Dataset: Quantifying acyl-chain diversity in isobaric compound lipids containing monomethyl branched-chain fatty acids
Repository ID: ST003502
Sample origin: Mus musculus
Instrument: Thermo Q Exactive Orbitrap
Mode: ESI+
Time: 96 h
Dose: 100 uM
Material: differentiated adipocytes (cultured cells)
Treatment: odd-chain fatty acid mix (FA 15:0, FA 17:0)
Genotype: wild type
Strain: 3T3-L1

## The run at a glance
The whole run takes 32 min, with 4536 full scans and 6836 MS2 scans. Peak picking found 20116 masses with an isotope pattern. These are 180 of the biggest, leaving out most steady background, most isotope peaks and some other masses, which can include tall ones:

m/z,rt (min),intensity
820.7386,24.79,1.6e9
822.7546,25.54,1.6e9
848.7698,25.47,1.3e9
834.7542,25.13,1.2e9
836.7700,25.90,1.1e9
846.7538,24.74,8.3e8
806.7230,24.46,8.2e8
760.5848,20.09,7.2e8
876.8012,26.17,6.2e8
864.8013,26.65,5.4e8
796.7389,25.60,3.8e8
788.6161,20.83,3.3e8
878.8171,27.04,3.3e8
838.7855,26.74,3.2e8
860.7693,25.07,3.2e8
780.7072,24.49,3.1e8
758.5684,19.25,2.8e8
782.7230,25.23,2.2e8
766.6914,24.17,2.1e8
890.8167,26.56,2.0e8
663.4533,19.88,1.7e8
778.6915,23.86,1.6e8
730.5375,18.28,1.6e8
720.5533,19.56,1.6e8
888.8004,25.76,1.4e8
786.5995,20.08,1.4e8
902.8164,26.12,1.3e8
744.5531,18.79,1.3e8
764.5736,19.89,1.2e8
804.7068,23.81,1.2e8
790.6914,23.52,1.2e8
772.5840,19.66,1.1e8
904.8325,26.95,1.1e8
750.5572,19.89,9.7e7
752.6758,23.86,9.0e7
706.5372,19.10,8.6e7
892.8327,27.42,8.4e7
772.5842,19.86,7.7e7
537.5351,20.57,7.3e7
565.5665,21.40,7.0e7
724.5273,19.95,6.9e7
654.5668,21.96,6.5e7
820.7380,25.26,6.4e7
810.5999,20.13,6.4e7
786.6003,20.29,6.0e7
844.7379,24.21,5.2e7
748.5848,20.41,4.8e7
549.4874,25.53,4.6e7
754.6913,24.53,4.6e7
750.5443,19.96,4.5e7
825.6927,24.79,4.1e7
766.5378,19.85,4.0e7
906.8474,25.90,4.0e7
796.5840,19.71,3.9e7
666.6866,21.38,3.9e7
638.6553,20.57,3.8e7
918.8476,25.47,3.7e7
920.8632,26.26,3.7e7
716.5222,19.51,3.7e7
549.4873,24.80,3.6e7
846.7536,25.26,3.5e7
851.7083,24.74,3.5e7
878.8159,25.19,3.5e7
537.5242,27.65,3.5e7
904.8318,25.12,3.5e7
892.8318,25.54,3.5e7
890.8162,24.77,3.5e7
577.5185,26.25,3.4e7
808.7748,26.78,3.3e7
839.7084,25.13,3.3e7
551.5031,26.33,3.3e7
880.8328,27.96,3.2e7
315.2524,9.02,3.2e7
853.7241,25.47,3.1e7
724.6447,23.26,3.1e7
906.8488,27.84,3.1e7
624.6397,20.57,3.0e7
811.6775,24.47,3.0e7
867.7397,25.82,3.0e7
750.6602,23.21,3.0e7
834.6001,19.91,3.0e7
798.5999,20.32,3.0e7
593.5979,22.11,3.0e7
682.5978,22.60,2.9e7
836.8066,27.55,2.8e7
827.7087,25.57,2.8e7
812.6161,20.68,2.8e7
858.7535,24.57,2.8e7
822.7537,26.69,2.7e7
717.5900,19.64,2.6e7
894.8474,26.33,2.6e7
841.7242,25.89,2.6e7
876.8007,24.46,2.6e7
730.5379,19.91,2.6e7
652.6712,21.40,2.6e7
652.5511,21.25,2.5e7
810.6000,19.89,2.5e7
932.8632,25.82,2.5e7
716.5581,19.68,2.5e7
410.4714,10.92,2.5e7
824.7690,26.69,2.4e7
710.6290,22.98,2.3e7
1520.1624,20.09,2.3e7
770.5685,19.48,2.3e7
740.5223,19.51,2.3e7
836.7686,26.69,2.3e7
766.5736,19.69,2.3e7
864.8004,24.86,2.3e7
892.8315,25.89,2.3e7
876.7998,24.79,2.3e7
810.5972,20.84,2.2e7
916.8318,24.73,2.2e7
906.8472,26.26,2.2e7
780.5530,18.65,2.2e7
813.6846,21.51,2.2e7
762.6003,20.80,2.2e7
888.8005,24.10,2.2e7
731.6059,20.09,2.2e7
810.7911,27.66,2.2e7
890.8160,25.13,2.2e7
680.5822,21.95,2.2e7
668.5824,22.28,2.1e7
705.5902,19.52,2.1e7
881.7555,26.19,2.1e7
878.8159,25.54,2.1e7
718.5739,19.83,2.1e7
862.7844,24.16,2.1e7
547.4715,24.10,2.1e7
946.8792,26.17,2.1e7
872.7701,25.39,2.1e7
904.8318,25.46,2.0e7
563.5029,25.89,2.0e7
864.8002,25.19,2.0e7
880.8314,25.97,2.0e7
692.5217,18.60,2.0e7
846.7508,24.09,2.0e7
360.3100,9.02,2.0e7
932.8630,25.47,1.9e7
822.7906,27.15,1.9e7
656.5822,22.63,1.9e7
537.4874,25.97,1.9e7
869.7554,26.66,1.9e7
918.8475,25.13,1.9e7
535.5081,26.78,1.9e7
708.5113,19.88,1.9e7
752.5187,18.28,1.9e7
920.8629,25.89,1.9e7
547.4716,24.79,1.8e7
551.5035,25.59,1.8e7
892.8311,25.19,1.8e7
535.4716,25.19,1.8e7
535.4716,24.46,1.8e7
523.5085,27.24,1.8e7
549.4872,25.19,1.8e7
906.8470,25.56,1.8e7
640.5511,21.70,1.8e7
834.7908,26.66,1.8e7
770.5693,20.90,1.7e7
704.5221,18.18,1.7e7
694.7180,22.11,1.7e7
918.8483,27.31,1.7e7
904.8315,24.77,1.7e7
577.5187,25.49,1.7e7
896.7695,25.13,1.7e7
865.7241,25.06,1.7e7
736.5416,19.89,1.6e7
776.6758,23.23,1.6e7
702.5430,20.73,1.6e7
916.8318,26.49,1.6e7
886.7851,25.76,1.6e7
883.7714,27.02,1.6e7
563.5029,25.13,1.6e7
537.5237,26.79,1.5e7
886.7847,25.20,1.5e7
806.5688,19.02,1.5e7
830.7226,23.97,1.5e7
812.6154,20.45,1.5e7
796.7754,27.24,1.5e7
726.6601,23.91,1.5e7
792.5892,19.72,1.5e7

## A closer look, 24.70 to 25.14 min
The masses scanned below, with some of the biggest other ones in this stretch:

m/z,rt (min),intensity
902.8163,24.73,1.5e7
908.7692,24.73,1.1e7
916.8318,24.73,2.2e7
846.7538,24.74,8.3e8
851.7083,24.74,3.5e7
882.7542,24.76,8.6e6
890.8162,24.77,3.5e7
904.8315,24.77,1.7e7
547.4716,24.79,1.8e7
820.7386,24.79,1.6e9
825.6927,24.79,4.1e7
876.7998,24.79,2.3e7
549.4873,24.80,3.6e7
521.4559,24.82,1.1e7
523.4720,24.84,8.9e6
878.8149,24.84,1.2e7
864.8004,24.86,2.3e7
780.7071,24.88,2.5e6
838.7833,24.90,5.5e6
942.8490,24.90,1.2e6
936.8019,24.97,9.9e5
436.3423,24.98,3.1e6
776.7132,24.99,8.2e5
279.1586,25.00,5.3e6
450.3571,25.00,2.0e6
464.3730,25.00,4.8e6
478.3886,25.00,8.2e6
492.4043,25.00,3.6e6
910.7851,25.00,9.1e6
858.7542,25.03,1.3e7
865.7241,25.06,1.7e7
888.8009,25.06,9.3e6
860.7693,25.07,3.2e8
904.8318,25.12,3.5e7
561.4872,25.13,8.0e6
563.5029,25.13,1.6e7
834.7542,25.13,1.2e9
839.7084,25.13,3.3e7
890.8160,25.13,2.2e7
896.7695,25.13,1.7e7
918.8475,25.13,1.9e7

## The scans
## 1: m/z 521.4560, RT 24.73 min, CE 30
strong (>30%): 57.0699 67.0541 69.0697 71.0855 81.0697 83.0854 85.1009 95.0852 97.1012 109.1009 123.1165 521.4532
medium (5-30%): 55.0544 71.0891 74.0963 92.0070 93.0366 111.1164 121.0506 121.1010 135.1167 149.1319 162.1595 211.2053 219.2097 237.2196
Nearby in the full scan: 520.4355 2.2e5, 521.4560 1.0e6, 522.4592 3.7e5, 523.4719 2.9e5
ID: Composition C33H61O4+; not identified further. Confidence 0.99. Likely class: Glycerolipids.
Annotated peaks:
55.0544: C4H7+
57.0699: C4H9+
67.0541: C5H7+
69.0697: C5H9+
71.0855: C5H11+
81.0697: C6H9+
83.0854: C6H11+
85.1009: C6H13+
95.0852: C7H11+
97.1012: C7H13+
109.1009: C8H13+
111.1164: C8H15+
121.1010: C9H13+
123.1165: C9H15+
135.1167: C10H15+
149.1319: C11H17+
211.2053: C14H27O+
219.2097: C16H27+
521.4532: precursor

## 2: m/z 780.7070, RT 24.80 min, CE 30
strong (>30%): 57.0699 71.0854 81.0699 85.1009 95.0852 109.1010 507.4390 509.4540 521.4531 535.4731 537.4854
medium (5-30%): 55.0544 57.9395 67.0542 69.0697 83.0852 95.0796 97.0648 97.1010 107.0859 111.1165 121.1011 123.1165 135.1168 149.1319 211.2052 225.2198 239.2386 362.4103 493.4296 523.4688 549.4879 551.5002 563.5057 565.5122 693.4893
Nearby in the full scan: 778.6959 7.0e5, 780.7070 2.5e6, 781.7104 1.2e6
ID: triacylglycerol; TG 45:1; C48H90O6; [M+NH4]+. Only the total of carbons and double bonds is known.
Annotated peaks:
55.0544: C4H7+
57.0699: C4H9+
67.0542: C5H7+
69.0697: C5H9+
71.0854: C5H11+
81.0699: C6H9+
83.0852: C6H11+
85.1009: C6H13+
95.0852: C7H11+
97.0648: C6H9O+
97.1010: C7H13+
107.0859: C8H11+
109.1010: C8H13+
111.1165: C8H15+
121.1011: C9H13+
123.1165: C9H15+
135.1168: C10H15+
149.1319: C11H17+
211.2052: C14H27O+
225.2198: C15H29O+
507.4390: C32H59O4+
509.4540: C32H61O4+
537.4854: C34H65O4+
549.4879: C35H65O4+

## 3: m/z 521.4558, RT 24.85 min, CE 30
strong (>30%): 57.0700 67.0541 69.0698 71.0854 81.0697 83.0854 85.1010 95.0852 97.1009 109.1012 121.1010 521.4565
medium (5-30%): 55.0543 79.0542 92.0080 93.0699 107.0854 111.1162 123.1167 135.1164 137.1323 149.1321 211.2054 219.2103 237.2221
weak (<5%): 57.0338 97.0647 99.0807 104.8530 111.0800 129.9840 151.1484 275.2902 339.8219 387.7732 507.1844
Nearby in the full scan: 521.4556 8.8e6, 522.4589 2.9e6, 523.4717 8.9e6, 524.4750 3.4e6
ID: Composition C33H61O4+; not identified further. Confidence 0.99. Likely class: Glycerolipids.
Annotated peaks:
55.0543: C4H7+
57.0338: C3H5O+
57.0700: C4H9+
67.0541: C5H7+
69.0698: C5H9+
71.0854: C5H11+
79.0542: C6H7+
81.0697: C6H9+
83.0854: C6H11+
85.1010: C6H13+
93.0699: C7H9+
95.0852: C7H11+
97.1009: C7H13+
107.0854: C8H11+
109.1012: C8H13+
111.1162: C8H15+
121.1010: C9H13+
123.1167: C9H15+
135.1164: C10H15+
137.1323: C10H17+
149.1321: C11H17+
151.1484: C11H19+
211.2054: C14H27O+
219.2103: C16H27+
521.4565: precursor

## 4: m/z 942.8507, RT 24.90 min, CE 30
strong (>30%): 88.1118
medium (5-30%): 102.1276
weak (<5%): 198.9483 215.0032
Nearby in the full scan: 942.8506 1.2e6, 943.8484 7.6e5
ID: Best ion formula, uncertain: C60H112NO6+. A better scan would help confirm this. Confidence 0.72.

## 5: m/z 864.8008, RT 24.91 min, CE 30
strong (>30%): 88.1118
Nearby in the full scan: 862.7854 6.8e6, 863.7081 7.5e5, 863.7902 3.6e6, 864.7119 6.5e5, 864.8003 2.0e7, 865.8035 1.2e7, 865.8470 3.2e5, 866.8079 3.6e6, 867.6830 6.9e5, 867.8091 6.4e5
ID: Best ion formula, uncertain: C54H106NO6+. Confidence 0.89.
Annotated peaks:
88.1118: C5H14N+

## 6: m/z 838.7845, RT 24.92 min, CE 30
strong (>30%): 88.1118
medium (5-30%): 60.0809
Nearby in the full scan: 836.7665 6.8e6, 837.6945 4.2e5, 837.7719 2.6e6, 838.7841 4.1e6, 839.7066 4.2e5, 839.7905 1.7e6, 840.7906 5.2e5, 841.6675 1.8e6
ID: Best ion formula, uncertain: C52H104NO6+. Confidence 0.69.

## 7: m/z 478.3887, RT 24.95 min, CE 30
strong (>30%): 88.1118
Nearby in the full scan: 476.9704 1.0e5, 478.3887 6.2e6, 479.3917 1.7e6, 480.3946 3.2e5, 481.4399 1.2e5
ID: Best ion formula, uncertain: C29H52NO4+. Confidence 0.89. Likely class: Steroids and steroid derivatives. A better scan would help confirm this.
Annotated peaks:
88.1118: C5H14N+

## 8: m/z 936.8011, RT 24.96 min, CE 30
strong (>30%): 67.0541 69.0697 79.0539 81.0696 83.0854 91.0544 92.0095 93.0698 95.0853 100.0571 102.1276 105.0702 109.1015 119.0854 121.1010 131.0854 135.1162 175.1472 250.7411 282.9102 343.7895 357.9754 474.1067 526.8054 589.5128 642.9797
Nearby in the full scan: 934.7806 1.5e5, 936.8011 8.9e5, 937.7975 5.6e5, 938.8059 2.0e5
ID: Best ion formula, uncertain: C60H106NO6+. Confidence 0.83. Likely class: Glycerolipids.
Annotated peaks:
67.0541: C5H7+
69.0697: C5H9+
79.0539: C6H7+
81.0696: C6H9+
83.0854: C6H11+
91.0544: C7H7+
93.0698: C7H9+
95.0853: C7H11+
105.0702: C8H9+
109.1015: C8H13+
119.0854: C9H11+
121.1010: C9H13+
131.0854: C10H11+
135.1162: C10H15+
175.1472: C13H19+

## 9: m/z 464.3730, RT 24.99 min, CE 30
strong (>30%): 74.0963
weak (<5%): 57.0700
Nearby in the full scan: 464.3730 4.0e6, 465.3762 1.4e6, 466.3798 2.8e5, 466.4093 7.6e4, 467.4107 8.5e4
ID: Best ion formula, uncertain: C28H50NO4+. Confidence 0.78.
Annotated peaks:
74.0963: C4H12N+

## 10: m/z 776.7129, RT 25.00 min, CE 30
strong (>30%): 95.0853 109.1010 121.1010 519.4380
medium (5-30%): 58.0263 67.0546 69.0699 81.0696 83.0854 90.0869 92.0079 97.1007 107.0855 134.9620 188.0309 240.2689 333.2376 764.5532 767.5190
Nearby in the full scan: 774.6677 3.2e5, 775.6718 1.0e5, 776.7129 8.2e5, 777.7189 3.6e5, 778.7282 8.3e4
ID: Composition C49H94NO5+; not identified further. Confidence 0.91.
Annotated peaks:
67.0546: C5H7+
69.0699: C5H9+
81.0696: C6H9+
83.0854: C6H11+
95.0853: C7H11+
97.1007: C7H13+
107.0855: C8H11+
109.1010: C8H13+
121.1010: C9H13+
240.2689: C16H34N+
519.4380: C33H59O4+

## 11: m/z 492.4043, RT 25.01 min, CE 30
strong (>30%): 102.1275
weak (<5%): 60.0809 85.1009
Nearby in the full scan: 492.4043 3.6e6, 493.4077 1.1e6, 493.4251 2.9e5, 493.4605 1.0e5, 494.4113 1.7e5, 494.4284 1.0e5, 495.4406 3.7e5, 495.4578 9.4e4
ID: Best ion formula, uncertain: C30H54NO4+. Confidence 0.81.

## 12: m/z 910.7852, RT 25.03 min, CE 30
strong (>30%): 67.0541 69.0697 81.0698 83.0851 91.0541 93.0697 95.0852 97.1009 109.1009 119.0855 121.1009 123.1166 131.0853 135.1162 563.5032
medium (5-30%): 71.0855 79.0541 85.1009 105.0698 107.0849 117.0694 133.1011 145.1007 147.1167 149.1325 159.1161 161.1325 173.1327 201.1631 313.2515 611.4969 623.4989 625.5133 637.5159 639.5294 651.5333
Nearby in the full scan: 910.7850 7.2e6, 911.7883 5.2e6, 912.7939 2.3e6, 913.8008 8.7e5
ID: Level 3: TG 55:6 | C58H100O6 | [M+NH4]+. Sum composition; the individual chains are not resolved.
Annotated peaks:
67.0541: C5H7+
69.0697: C5H9+
71.0855: C5H11+
79.0541: C6H7+
81.0698: C6H9+
83.0851: C6H11+
85.1009: C6H13+
91.0541: C7H7+
93.0697: C7H9+
95.0852: C7H11+
97.1009: C7H13+
105.0698: C8H9+
107.0849: C8H11+
109.1009: C8H13+
117.0694: C9H9+
119.0855: C9H11+
121.1009: C9H13+
123.1166: C9H15+
131.0853: C10H11+
133.1011: C10H13+
135.1162: C10H15+
145.1007: C11H13+
147.1167: C11H15+
149.1325: C11H17+
159.1161: C12H15+
161.1325: C12H17+
173.1327: C13H17+
201.1631: C15H21+
313.2515: C22H33O+
563.5032: C36H67O4+
637.5159: C42H69O4+
651.5333: C43H71O4+

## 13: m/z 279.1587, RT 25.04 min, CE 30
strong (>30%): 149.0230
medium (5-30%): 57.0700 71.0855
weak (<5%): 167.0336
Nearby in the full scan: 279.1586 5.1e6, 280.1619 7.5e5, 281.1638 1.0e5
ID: [M+H]+ of C16H22O4; best candidate, uncertain: MEHP, CCCCC(CC)COC(=O)c1ccccc1C(=O)O. Confidence 0.66. Likely class: Benzene and substituted derivatives.
Possible structures for C16H22O4 [M+H]+ (probability):
MEHP, CCCCC(CC)COC(=O)c1ccccc1C(=O)O 66%
Octyl hydrogen phthalate, CCCCCCCCOC(=O)c1ccccc1C(=O)O 4%
not listed 30%
Annotated peaks:
57.0700: C4H9+
71.0855: C5H11+
149.0230: C8H5O3+ (loss of C8H18O)

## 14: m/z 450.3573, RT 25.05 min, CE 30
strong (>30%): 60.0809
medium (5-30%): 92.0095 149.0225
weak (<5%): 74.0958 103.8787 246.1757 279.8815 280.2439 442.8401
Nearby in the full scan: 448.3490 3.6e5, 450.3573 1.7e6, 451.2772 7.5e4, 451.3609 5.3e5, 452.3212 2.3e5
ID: Composition C27H48NO4+; not identified further. A better scan would help confirm this. Confidence 0.95.
Annotated peaks:
60.0809: C3H10N+
149.0225: C8H5O3+

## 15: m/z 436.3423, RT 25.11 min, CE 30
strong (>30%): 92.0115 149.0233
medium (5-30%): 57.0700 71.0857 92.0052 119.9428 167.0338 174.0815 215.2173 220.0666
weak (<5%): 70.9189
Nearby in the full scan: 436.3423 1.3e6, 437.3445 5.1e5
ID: By mass alone: 71.0857 C5H11+, 57.0700 C4H9+. No formula scored well. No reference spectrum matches.

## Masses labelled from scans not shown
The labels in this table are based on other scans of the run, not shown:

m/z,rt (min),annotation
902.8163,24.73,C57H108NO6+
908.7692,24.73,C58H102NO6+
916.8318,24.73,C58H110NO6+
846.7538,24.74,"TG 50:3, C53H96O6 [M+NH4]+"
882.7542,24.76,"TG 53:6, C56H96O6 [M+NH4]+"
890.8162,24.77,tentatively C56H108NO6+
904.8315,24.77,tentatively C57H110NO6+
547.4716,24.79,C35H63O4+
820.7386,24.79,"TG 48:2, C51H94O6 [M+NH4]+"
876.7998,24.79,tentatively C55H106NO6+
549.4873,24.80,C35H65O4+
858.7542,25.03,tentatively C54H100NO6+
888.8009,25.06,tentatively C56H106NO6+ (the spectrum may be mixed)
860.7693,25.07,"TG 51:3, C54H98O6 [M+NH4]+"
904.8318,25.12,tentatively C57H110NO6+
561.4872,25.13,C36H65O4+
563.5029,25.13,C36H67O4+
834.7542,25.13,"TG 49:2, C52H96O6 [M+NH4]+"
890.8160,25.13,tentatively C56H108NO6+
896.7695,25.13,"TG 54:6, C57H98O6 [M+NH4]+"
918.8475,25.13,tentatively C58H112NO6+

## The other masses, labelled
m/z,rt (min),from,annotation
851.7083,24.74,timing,probably [M+Na]+ of the molecule that gives 846.7538 (TG 50:3)
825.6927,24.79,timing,probably [M+Na]+ of the molecule that gives 820.7386 (TG 48:2)
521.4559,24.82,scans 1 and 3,C33H61O4+
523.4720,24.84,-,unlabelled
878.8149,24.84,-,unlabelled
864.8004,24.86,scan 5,tentatively C54H106NO6+
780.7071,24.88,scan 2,"TG 45:1, C48H90O6 [M+NH4]+"
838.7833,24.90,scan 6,tentatively C52H104NO6+
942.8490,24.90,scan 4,tentatively C60H112NO6+
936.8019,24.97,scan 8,tentatively C60H106NO6+
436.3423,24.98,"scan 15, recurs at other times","unlabelled (perhaps background, or a peak's tail)"
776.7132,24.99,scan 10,C49H94NO5+
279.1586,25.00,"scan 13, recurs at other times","tentatively MEHP, C16H22O4 [M+H]+, usually a lab contaminant (perhaps background, or a peak's tail)"
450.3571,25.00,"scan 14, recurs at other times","probably C27H48NO4+ (perhaps background, or a peak's tail)"
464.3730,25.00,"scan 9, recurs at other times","tentatively C28H50NO4+ (perhaps background, or a peak's tail)"
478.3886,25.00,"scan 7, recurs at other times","tentatively C29H52NO4+ (perhaps background, or a peak's tail)"
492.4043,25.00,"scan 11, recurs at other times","tentatively C30H54NO4+ (perhaps background, or a peak's tail)"
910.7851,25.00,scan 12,"TG 55:6, C58H100O6 [M+NH4]+"
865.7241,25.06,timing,probably [M+Na]+ of the molecule that gives 860.7693 (TG 51:3)
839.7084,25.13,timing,probably [M+Na]+ of the molecule that gives 834.7542 (TG 49:2)

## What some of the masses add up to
- At 24.74 min, 2 masses probably come from one molecule, TG 50:3 (C53H96O6): 846.7538 [M+NH4]+ and 851.7083 [M+Na]+.
- At 24.79 min, 2 masses probably come from one molecule, TG 48:2 (C51H94O6): 820.7386 [M+NH4]+ and 825.6927 [M+Na]+.
- At 25.07 min, 2 masses probably come from one molecule, TG 51:3 (C54H98O6): 860.7693 [M+NH4]+ and 865.7241 [M+Na]+.
- At 25.13 min, 2 masses probably come from one molecule, TG 49:2 (C52H96O6): 834.7542 [M+NH4]+ and 839.7084 [M+Na]+.